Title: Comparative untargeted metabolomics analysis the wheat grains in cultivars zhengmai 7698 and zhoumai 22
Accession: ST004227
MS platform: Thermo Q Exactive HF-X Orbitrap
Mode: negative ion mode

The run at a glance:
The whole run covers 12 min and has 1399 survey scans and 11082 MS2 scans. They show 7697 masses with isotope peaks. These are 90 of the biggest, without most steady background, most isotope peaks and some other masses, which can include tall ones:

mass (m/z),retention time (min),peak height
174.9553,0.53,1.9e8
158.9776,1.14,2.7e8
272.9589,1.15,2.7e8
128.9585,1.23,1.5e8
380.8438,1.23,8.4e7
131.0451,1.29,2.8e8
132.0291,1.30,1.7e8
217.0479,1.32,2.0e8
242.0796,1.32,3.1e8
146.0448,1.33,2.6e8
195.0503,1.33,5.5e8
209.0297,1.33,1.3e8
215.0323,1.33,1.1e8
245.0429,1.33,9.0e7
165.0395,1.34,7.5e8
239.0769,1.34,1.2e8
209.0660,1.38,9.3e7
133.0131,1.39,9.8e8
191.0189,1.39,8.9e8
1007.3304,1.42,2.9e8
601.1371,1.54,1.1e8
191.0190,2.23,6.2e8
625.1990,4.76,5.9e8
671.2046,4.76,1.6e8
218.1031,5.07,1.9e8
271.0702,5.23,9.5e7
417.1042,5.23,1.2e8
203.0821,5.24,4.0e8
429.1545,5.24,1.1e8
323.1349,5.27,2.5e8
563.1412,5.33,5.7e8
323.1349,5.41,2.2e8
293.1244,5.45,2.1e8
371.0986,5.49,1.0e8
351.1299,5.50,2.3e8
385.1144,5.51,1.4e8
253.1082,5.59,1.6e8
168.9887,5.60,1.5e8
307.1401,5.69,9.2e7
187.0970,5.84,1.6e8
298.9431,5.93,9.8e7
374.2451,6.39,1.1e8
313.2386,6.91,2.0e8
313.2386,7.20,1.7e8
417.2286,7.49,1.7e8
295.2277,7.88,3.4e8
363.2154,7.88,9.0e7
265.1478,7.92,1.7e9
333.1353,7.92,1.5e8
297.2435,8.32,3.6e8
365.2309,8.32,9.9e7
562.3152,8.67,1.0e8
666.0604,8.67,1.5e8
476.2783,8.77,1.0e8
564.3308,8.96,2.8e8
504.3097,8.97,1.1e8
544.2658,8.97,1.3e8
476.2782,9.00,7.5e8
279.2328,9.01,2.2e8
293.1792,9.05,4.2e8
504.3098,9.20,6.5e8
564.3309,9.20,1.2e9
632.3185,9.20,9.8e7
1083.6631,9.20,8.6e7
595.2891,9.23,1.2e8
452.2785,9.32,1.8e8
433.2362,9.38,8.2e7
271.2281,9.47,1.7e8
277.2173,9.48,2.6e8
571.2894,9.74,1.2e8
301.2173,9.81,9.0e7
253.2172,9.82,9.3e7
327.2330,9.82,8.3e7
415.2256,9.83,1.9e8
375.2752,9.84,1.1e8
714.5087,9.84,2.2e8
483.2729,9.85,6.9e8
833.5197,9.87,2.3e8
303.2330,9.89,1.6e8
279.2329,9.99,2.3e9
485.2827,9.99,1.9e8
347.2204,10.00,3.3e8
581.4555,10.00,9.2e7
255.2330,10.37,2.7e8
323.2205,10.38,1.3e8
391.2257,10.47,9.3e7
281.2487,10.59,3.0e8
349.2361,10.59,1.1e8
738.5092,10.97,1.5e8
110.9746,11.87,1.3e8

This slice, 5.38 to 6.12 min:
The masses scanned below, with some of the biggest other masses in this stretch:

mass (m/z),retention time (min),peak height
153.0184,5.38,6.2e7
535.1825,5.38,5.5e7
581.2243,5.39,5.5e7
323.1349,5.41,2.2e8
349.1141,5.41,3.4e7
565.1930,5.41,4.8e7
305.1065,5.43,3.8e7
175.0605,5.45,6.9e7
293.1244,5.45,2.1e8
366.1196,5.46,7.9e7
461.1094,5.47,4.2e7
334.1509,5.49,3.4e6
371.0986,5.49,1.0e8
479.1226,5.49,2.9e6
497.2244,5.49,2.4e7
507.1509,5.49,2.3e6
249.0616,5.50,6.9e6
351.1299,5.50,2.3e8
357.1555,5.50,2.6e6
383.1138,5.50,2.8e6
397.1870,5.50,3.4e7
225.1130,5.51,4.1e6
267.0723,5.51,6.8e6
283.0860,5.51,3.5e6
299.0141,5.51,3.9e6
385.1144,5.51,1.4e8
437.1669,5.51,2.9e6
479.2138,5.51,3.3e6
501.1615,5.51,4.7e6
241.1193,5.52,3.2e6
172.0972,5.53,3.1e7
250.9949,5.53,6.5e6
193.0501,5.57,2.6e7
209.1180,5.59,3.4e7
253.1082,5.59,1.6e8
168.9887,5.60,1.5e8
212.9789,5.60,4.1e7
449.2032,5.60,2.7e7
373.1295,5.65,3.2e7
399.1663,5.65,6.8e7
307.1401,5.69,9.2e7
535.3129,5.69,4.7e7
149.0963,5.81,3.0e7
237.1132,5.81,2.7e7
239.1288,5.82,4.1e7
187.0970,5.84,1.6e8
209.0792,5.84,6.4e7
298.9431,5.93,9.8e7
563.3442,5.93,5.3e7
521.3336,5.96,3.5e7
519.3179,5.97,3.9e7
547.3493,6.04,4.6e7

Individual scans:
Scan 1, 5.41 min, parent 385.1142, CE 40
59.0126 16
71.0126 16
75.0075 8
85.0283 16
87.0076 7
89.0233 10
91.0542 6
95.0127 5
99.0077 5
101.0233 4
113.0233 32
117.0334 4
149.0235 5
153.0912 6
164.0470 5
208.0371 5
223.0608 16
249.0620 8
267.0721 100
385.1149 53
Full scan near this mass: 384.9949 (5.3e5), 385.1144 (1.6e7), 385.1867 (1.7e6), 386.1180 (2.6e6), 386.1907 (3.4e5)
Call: Losses from the precursor: C6H10O5 to 223.0608. Formula: undetermined. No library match.

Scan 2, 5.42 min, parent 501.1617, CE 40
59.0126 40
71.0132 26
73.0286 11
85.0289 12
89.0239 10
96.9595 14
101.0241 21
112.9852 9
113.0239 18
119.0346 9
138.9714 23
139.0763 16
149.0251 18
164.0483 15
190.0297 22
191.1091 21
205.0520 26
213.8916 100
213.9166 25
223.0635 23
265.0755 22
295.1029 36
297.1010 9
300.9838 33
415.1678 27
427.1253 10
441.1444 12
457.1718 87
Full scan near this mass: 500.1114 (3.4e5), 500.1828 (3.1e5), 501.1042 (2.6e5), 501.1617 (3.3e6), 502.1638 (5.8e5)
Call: Ion formula C22H29O13-; adduct and structure open. This ion alone may not settle the call.

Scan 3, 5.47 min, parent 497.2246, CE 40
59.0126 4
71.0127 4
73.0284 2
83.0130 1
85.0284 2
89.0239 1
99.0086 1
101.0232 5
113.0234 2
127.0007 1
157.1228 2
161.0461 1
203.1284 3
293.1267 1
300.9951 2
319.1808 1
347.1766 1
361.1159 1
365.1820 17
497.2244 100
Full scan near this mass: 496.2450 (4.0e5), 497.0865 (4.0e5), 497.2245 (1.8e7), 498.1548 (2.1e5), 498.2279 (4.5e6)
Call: Formula: undetermined. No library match.

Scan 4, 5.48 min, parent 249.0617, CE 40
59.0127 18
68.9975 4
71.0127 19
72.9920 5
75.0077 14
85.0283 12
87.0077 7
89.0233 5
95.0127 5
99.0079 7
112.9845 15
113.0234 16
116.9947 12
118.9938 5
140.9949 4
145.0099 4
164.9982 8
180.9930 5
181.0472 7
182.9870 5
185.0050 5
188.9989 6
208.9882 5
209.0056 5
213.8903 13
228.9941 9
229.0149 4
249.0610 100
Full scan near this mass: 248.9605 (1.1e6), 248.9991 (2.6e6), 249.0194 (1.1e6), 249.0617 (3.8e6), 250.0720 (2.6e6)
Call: C9H13O8-; most likely C9H14O8 as [M-H]-. No structure assigned. The spectrum may be mixed.

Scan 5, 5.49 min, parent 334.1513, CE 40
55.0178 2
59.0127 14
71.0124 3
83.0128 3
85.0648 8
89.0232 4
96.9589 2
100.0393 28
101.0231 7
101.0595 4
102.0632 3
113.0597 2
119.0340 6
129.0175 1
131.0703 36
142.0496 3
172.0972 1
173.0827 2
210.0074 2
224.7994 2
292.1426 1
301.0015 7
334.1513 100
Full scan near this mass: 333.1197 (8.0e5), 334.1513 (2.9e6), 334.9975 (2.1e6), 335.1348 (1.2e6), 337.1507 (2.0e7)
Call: Losses from the precursor: C8H13NO5 to 131.0703. Formula: undetermined. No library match.

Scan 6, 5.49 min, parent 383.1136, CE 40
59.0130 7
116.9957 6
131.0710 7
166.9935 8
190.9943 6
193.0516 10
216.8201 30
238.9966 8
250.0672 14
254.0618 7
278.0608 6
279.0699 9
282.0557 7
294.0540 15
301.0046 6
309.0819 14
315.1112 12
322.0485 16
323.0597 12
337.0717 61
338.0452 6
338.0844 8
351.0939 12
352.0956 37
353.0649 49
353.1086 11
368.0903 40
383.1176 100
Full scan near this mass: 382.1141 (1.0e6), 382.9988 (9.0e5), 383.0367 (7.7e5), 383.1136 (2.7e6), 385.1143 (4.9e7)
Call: Formula: undetermined. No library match. The spectrum may be mixed.

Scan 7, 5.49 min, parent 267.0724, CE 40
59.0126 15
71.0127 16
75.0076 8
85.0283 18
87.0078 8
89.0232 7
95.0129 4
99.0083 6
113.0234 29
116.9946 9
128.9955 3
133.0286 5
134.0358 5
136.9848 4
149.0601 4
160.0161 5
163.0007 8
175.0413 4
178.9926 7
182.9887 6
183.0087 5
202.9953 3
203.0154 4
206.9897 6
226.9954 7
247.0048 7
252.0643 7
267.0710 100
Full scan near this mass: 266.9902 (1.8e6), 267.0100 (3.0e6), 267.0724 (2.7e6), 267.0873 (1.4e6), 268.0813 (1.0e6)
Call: Ion formula probably C9H15O9-. The spectrum may be mixed.
Peak assignments:
  267.0710 C9H15O9- precursor
  134.0358 C8H6O2-•
  133.0286 C8H5O2-
  113.0234 C5H5O3-
  99.0083 C4H3O3-
  95.0129 C5H3O2-
  89.0232 C3H5O3-
  87.0078 C3H3O3-
  85.0283 C4H5O2-
  75.0076 C2H3O3-
  71.0127 C3H3O2-
  59.0126 C2H3O2-

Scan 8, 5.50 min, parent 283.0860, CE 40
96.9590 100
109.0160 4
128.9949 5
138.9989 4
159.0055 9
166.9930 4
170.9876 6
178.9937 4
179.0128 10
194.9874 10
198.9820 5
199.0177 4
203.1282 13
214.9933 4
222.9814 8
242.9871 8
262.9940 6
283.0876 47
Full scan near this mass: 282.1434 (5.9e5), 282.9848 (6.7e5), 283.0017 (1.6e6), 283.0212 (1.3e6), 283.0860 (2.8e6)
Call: Ion formula probably C10H19O7S-. The spectrum may be mixed.
Peak assignments:
  203.1282 C10H19O4- (SO3 lost)
  96.9590 HO4S-

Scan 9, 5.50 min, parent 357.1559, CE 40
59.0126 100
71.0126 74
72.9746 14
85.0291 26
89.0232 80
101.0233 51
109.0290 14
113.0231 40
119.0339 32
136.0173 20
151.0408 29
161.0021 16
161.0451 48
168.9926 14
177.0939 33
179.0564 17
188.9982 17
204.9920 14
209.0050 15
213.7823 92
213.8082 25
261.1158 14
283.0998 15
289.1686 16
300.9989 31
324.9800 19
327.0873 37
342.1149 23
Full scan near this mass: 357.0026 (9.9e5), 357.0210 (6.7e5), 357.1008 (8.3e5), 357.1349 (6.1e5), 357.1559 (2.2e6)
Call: C17H25O8-; most likely C17H26O8 as [M-H]-. No structure assigned. The spectrum may be mixed.

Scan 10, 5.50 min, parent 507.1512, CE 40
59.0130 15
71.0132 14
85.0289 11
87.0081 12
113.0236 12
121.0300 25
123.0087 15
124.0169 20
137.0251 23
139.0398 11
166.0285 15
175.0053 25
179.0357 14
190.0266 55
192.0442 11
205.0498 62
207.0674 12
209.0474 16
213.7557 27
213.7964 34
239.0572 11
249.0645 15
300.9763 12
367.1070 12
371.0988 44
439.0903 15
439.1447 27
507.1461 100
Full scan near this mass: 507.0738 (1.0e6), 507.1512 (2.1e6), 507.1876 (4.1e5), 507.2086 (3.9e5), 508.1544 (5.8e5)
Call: Ion formula probably C24H27O12-. This ion alone may not settle the call.

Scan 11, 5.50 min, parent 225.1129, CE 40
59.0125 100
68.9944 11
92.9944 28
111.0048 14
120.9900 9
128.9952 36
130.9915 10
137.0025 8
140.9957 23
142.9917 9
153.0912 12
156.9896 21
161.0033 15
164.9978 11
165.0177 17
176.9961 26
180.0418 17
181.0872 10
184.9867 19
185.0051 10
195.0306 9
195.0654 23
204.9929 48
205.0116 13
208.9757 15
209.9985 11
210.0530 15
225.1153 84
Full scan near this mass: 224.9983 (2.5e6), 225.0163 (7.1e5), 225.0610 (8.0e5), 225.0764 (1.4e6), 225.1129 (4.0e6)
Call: Formula: undetermined. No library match. The spectrum may be mixed.

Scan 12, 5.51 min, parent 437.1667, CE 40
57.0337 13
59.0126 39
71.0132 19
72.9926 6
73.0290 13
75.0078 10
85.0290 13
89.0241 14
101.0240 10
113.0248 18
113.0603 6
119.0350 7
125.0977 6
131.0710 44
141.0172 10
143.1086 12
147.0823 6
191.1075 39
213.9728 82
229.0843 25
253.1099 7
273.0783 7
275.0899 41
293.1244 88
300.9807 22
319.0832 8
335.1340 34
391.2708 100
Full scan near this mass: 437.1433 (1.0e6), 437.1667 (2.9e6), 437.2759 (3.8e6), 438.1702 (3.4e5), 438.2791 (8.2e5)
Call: Ion formula C18H29O12-; adduct and structure open. The spectrum may be mixed.

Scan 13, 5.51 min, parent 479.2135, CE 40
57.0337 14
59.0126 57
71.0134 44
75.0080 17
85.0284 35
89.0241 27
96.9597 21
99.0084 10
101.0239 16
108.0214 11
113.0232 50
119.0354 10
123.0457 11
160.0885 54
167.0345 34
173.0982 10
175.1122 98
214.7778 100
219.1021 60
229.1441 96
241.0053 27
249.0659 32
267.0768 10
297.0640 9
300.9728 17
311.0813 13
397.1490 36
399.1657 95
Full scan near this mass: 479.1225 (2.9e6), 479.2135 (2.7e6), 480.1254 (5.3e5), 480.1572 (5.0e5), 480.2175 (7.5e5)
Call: Formula: undetermined. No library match. The spectrum may be mixed.

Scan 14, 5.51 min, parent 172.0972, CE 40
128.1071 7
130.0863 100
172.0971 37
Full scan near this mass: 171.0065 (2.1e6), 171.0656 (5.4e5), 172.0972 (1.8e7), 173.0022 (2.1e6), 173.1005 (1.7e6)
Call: C8H14NO3-; most likely C8H15NO3 as [M-H]-. No structure assigned.
Peak assignments:
  172.0971 C8H14NO3- precursor
  130.0863 C6H12NO2- (C2H2O lost)
  128.1071 C7H14NO- (CO2 lost)
Chance of each structure for C8H15NO3 [M-H]-:
  N-acetyl-l-leucine, CC(=O)NC(CC(C)C)C(=O)O 0.18
  N-Acetyl-allo-isoleucine, CCC(C)C(NC(C)=O)C(=O)O 0.08
  6-Acetamidohexanoic acid, CC(=O)NCCCCCC(=O)O 0.06
  not listed 0.68

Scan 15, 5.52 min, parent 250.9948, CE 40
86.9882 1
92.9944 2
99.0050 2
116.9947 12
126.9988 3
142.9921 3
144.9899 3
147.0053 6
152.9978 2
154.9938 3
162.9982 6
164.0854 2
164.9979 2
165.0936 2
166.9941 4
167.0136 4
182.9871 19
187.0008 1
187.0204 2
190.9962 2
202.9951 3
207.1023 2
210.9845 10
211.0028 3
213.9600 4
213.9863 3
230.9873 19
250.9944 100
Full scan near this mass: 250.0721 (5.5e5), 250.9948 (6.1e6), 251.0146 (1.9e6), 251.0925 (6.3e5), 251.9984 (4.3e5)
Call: Ion formula probably C7H2F7O2-. This ion alone may not settle the call.
Peak assignments:
  250.9944 C7H2F7O2- precursor
  230.9873 C7HF6O2- (HF lost)
  164.9979 C3H2F5O2- (C4F2 lost)
  162.9982 C4HF6- (C3HFO2 lost)
  142.9921 C4F5-
  116.9947 C5F3-
  92.9944 C3F3-
  86.9882 C3FO2-

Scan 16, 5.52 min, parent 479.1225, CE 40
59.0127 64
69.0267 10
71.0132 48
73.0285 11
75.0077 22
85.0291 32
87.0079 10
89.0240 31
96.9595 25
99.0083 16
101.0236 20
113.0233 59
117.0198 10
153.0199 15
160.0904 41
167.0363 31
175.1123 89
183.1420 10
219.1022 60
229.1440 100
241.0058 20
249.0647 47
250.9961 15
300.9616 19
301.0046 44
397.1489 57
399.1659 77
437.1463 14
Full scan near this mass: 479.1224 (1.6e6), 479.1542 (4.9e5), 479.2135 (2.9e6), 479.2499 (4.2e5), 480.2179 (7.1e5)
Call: C19H27O12S-; most likely C19H28O12S as [M-H]-. No structure assigned. This scan alone may not settle the call. The spectrum may be mixed.
Peak assignments:
  397.1489 C19H25O9- (H2O3S lost)
  229.1440 C12H21O4-
  219.1022 C13H15O3-
  175.1123 C12H15O-
  113.0233 C5H5O3-
  101.0236 C4H5O3-
  99.0083 C4H3O3-
  96.9595 HO4S-
  89.0240 C3H5O3-
  87.0079 C3H3O3-
  85.0291 C4H5O2-
  75.0077 C2H3O3-
  73.0285 C3H5O2-
  71.0132 C3H3O2-
  59.0127 C2H3O2-

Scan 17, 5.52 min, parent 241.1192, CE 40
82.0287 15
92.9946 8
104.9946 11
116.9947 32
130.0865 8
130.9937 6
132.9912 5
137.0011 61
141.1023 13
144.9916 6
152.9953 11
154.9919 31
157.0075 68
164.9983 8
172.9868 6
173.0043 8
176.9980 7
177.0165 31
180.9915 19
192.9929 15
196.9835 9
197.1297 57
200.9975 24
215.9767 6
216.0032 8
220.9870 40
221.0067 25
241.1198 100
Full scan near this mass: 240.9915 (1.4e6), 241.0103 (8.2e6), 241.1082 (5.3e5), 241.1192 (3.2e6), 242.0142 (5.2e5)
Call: Formula: undetermined. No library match. The spectrum may be mixed.

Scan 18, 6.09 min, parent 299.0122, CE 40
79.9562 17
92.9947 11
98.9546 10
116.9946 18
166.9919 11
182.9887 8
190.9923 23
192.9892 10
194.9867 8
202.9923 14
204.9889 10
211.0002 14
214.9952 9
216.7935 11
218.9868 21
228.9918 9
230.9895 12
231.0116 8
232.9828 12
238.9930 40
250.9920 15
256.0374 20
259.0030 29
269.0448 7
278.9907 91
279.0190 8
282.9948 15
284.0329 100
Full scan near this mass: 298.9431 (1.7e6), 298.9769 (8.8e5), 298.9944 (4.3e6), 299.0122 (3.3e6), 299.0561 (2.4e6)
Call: Likely inorganic or metal-containing ion. This scan alone may not settle the call. The spectrum may be mixed.

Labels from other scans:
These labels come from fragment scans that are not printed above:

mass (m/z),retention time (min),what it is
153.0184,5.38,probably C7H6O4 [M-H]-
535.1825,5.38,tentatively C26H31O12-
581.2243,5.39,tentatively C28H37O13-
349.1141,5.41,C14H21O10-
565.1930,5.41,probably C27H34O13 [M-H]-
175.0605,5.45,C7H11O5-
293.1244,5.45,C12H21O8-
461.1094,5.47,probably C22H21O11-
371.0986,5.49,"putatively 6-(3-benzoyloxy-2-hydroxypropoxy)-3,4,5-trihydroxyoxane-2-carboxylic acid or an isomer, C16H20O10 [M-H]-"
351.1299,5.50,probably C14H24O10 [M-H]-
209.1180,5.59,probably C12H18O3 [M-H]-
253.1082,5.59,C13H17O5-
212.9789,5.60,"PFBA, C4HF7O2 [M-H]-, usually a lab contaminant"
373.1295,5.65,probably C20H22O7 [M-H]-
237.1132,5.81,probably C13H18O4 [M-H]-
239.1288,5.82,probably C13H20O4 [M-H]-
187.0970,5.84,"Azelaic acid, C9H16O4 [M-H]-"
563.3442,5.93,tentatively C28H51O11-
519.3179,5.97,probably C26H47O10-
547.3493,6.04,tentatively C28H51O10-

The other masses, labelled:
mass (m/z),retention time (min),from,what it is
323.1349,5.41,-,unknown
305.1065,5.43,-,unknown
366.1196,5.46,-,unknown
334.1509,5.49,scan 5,unknown
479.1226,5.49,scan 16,probably C19H28O12S [M-H]- (the spectrum may be mixed)
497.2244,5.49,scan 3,unknown
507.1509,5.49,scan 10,tentatively C24H27O12-
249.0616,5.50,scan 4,probably C9H14O8 [M-H]- (the spectrum may be mixed)
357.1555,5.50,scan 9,probably C17H26O8 [M-H]- (the spectrum may be mixed)
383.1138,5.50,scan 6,unknown
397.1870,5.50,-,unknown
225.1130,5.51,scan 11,unknown
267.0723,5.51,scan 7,tentatively C9H15O9- (the spectrum may be mixed)
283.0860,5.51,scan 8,tentatively C10H19O7S- (the spectrum may be mixed)
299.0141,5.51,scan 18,probably an inorganic or metal-containing ion
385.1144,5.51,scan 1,unknown
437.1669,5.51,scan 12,probably C18H29O12- (the spectrum may be mixed)
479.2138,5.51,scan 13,unknown
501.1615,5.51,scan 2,probably C22H29O13-
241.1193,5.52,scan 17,unknown
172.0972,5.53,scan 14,probably C8H15NO3 [M-H]-
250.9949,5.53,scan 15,tentatively C7H2F7O2-
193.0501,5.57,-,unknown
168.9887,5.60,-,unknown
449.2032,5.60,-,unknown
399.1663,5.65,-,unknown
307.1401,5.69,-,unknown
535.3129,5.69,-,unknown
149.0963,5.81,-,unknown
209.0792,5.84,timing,probably [M+Na-2H]- of the molecule that gives 187.0970 (Azelaic acid)
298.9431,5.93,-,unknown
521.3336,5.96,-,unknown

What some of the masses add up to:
- At 5.84 min, 2 masses probably come from one molecule, Azelaic acid (C9H16O4): 187.0970 [M-H]- and 209.0792 [M+Na-2H]-.